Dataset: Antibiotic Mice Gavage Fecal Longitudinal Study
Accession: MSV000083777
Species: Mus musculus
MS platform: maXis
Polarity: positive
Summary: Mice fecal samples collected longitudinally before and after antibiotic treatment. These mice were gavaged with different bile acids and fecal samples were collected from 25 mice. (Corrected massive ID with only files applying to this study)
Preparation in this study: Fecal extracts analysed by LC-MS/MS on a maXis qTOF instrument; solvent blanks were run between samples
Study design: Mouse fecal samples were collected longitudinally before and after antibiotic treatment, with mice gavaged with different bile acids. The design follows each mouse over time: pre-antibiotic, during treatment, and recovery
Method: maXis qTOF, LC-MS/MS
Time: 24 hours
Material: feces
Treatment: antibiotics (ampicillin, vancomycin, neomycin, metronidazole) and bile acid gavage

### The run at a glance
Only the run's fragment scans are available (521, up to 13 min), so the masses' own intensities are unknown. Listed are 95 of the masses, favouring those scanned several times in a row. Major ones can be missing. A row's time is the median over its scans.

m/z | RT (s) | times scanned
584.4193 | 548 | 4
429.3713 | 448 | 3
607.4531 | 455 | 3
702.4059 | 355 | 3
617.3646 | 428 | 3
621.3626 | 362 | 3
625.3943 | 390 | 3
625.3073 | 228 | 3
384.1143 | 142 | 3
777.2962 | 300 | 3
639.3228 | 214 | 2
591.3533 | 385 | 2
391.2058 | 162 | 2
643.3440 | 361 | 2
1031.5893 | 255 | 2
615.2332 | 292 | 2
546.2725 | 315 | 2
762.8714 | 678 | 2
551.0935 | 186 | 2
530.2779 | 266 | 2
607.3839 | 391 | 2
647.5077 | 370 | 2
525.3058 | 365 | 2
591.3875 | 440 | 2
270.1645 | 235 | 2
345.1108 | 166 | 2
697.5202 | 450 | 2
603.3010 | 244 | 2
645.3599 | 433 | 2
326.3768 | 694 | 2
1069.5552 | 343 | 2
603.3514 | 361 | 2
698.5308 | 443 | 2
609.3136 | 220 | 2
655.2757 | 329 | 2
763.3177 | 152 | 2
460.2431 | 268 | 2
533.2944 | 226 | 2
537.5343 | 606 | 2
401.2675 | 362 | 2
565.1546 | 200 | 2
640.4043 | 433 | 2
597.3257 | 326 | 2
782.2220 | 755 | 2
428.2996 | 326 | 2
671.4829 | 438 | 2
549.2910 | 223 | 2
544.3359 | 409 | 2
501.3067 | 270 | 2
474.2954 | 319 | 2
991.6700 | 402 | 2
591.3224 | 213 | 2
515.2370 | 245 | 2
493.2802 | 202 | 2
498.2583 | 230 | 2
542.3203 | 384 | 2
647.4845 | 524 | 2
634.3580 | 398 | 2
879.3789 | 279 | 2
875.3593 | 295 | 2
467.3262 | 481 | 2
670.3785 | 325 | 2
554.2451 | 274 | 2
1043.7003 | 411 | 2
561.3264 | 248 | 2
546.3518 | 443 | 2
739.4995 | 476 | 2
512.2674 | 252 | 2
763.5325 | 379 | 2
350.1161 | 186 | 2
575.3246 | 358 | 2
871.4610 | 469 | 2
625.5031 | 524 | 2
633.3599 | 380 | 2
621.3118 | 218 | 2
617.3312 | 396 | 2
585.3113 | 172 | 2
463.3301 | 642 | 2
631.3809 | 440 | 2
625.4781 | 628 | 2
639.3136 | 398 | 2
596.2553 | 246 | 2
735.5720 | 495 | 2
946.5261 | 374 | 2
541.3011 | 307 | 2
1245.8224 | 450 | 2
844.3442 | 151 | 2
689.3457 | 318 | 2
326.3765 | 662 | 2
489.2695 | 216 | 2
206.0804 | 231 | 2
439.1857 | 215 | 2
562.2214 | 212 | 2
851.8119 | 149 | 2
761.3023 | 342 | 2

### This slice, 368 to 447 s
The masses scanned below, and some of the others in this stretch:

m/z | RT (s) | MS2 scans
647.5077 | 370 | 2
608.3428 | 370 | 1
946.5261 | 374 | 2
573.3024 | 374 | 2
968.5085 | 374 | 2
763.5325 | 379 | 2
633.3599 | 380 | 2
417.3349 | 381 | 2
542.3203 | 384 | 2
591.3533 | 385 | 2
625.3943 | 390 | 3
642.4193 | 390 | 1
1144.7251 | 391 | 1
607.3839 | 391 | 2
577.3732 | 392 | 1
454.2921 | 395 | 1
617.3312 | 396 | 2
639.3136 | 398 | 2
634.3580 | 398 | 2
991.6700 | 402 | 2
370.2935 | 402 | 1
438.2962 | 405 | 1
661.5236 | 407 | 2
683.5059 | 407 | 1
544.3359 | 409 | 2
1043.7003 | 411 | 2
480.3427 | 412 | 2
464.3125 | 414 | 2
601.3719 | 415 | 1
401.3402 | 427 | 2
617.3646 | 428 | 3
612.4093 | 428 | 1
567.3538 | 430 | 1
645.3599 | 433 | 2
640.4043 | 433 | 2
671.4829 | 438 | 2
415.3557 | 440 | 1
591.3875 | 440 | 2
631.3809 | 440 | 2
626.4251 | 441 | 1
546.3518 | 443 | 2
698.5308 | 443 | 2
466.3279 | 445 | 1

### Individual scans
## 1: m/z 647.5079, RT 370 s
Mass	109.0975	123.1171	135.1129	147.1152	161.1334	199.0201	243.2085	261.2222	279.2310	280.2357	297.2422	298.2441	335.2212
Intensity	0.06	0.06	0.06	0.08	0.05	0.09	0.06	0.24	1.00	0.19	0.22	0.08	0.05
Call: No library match. No formula scored well. Low-mass fragments fit 147.1152 C11H15+, 123.1171 C9H15+.

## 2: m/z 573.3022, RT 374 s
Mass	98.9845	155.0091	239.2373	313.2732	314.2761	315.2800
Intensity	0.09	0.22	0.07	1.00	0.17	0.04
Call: Likely the lipid LPI 16:0 (C25H49O12P, [M+H]+).

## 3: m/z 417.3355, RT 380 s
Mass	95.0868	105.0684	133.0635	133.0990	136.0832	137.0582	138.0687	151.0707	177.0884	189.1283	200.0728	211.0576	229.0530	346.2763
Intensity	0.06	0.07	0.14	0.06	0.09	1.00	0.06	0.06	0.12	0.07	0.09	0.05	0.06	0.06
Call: The ion is C27H45O3+.

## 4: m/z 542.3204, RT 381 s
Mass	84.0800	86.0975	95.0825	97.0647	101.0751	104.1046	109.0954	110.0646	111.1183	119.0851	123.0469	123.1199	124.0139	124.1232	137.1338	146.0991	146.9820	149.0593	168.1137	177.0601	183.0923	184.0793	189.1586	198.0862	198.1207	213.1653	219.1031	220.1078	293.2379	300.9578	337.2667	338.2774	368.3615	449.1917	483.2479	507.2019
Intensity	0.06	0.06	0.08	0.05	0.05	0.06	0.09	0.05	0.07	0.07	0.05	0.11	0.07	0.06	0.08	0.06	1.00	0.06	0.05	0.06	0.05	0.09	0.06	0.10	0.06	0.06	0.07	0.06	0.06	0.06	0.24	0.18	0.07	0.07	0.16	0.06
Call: Likely the lipid LPC 18:2 (C26H50NO7P, [M+Na]+).

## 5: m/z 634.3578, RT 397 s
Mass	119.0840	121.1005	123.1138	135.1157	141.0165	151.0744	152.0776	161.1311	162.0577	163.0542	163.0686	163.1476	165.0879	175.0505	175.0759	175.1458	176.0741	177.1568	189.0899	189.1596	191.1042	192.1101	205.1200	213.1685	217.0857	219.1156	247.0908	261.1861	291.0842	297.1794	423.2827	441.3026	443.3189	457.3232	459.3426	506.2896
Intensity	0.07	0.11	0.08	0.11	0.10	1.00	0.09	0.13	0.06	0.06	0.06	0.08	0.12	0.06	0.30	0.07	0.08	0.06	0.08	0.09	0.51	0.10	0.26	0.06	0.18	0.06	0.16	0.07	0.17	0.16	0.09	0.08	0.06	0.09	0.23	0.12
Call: Ion C34H52NO10+, likely [M+NH4]+ of C34H48O10; structure open.

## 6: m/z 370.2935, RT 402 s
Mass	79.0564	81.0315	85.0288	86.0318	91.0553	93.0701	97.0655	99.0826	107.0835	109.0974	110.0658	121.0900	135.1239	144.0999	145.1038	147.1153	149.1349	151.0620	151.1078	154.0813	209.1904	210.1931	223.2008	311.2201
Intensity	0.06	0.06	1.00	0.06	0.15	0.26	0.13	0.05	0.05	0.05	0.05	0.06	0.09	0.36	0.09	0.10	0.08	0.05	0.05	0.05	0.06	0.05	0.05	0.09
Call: Lipid: CAR 14:1 (C21H39NO4, [M+H]+). The chain is known only by its carbons and double bonds.

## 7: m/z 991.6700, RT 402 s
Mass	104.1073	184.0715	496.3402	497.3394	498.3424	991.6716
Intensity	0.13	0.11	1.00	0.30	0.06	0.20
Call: The ion is C48H101N2O14P2+. Likely class: Glycerophospholipids.

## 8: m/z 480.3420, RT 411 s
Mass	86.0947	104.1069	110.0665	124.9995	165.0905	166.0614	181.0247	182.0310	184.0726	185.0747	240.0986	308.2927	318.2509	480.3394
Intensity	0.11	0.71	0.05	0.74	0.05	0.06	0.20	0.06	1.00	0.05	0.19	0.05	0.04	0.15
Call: Ion C24H51NO6P+, likely [M+H]+ of C24H50NO6P; structure open.

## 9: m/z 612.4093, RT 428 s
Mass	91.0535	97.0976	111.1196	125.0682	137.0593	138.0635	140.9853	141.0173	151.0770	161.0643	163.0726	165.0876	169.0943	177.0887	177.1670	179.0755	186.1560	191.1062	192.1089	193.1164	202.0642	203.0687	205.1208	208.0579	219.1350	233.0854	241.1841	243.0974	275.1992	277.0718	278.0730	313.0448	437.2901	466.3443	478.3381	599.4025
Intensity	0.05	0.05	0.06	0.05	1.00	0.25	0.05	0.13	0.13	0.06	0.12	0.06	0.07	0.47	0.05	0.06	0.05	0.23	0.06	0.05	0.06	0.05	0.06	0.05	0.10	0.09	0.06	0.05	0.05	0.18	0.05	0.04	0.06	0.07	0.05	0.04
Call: Ion C33H58NO9+, likely [M+NH4]+ of C33H54O9; structure open. This ion alone may not settle the call.

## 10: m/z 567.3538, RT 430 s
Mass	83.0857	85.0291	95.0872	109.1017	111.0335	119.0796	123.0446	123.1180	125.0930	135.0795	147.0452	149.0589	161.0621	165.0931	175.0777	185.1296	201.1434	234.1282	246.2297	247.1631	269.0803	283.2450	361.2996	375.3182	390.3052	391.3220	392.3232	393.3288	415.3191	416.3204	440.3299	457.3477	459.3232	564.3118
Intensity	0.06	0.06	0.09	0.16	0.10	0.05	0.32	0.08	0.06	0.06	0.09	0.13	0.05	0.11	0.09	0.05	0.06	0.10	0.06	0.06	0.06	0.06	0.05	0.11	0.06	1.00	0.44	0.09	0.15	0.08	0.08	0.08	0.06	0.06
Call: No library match. No formula scored well. Neutral losses: C6H8O6 to 391.3220. Low-mass fragments fit 83.0857 C6H11+.

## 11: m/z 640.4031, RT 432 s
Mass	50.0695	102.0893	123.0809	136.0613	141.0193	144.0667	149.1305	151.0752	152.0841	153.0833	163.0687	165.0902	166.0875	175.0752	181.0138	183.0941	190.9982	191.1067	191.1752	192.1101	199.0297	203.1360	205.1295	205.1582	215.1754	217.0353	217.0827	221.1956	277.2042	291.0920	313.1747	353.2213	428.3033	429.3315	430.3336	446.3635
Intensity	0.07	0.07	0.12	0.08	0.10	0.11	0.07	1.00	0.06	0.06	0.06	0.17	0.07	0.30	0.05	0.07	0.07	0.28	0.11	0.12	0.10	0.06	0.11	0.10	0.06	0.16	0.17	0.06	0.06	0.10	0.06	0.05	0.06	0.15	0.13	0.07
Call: Ion formula probably C34H58NO10+. This ion alone may not settle the call.

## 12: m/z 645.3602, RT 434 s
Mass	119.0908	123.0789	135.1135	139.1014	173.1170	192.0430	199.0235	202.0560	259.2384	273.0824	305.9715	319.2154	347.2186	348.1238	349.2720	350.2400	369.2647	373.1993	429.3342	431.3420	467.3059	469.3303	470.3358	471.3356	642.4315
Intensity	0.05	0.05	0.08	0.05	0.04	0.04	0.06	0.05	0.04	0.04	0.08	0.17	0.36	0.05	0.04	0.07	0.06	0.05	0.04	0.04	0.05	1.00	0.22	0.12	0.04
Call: Ion formula probably C34H54NaO10+.

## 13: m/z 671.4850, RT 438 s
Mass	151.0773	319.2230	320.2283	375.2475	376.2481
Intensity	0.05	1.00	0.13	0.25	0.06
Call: Ion formula probably C39H68NaO7+.

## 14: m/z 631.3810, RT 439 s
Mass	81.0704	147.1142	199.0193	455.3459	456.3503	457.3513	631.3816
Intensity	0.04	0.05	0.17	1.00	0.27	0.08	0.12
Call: Ion C34H56NaO9+, likely [M+Na]+ of C34H56O9; structure open.

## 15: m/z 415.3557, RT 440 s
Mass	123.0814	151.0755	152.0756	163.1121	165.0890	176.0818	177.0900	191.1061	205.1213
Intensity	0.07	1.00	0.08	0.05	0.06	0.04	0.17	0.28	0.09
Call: Ion formula probably C28H47O2+.
Ranked candidates for C28H46O2 [M+H]+: CC(C)=CCCC(C)CCCC(C)CCCC1(C)CCc2cc(O)c(C)c(C)c2O1: 28% | CC(C)=CCCC(C)CCCC(C)CCCC1(C)CCc2c(C)c(O)cc(C)c2O1: 13% | none of these: 59%

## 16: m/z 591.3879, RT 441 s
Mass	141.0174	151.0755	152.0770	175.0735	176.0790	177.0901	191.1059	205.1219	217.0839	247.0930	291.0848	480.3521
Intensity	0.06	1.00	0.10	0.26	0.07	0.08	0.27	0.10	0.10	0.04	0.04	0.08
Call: The ion is C34H55O8+. Likely class: Prenol lipids.

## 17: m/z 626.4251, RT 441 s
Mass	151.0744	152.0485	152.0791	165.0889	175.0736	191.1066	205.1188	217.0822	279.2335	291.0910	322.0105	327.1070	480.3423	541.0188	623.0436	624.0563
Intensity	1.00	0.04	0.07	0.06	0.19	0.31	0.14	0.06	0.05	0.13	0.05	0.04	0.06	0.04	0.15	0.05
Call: Appears at about the same time as scan 14, and the two masses fit one molecule, C34H56O9, as [M+Na]+ there and [M+NH4]+ here. So this ion is probably C34H60NO9+.

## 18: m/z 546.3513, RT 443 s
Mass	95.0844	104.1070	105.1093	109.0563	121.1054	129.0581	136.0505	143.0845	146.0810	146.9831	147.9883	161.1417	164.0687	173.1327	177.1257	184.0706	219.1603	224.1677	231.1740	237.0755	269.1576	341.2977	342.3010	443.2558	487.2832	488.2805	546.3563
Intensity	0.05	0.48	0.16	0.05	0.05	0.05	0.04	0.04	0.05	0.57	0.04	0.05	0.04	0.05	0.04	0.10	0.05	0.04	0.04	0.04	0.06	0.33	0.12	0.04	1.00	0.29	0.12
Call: A weak lead: LPC 18:0, C26H54NO7P, [M+Na]+.

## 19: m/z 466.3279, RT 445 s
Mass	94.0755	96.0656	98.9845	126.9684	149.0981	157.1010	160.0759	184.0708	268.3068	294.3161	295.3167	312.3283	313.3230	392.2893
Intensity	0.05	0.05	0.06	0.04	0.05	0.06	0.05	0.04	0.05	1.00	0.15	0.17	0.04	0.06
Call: The ion is C23H49NO6P+. A better scan would help confirm this.

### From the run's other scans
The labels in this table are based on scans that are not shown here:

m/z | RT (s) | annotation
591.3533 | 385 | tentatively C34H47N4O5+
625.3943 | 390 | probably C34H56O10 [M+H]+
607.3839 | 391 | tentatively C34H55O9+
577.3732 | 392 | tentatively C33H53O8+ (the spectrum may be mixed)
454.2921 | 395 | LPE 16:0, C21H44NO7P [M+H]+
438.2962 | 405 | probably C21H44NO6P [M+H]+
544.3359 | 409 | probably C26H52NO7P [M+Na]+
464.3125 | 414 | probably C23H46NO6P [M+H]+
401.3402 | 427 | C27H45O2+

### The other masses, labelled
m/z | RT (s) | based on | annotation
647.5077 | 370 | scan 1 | unlabelled
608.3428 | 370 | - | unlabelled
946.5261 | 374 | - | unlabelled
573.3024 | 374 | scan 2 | likely LPI 16:0, C25H49O12P [M+H]+
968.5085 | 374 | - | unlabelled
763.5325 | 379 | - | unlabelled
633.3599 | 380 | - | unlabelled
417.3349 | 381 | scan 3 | C27H45O3+
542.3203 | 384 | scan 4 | likely LPC 18:2, C26H50NO7P [M+Na]+
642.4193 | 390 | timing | probably [M+NH4]+ of the molecule that gives 625.3943 (C34H56O10)
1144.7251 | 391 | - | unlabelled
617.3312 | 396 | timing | probably [M+H]+ of the molecule that gives 634.3580 (C34H48O10)
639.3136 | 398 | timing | probably [M+Na]+ of the molecule that gives 634.3580 (C34H48O10)
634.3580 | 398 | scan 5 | probably C34H48O10 [M+NH4]+
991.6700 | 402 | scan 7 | C48H101N2O14P2+
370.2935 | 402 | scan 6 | CAR 14:1, C21H39NO4 [M+H]+
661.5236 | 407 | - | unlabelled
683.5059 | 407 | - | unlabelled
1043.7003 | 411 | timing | probably [2M+H]+ of the molecule that gives 544.3359 (C26H52NO7P)
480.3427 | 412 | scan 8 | probably C24H50NO6P [M+H]+
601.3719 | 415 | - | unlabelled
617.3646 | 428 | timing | probably [M+Na]+ of the molecule that gives 612.4093 (C33H54O9)
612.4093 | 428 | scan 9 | probably C33H54O9 [M+NH4]+
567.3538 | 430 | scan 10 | unlabelled
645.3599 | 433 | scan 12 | tentatively C34H54NaO10+
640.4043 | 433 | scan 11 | tentatively C34H58NO10+
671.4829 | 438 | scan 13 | tentatively C39H68NaO7+
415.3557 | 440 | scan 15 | tentatively C28H47O2+
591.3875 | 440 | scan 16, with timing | probably [M+H-H2O]+ of the molecule that gives 626.4251 (C34H56O9)
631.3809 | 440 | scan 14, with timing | probably [M+Na]+ of the molecule that gives 626.4251 (C34H56O9)
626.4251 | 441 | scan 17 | probably C34H56O9 [M+NH4]+
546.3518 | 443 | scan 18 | tentatively LPC 18:0, C26H54NO7P [M+Na]+
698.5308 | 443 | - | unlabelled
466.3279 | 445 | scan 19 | probably C23H49NO6P+

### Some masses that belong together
- At 390 s, 2 masses probably come from one molecule, C34H56O10: 625.3943 [M+H]+ and 642.4193 [M+NH4]+.
- At 398 s, 3 masses probably come from one molecule, C34H48O10: 634.3580 [M+NH4]+, 617.3312 [M+H]+ and 639.3136 [M+Na]+.
- At 409 s, 2 masses probably come from one molecule, C26H52NO7P: 544.3359 [M+Na]+ and 1043.7003 [2M+H]+.
- At 428 s, 2 masses probably come from one molecule, C33H54O9: 612.4093 [M+NH4]+ and 617.3646 [M+Na]+.
- At 441 s, 3 masses probably come from one molecule, C34H56O9: 626.4251 [M+NH4]+, 631.3809 [M+Na]+ and 591.3875 [M+H-H2O]+.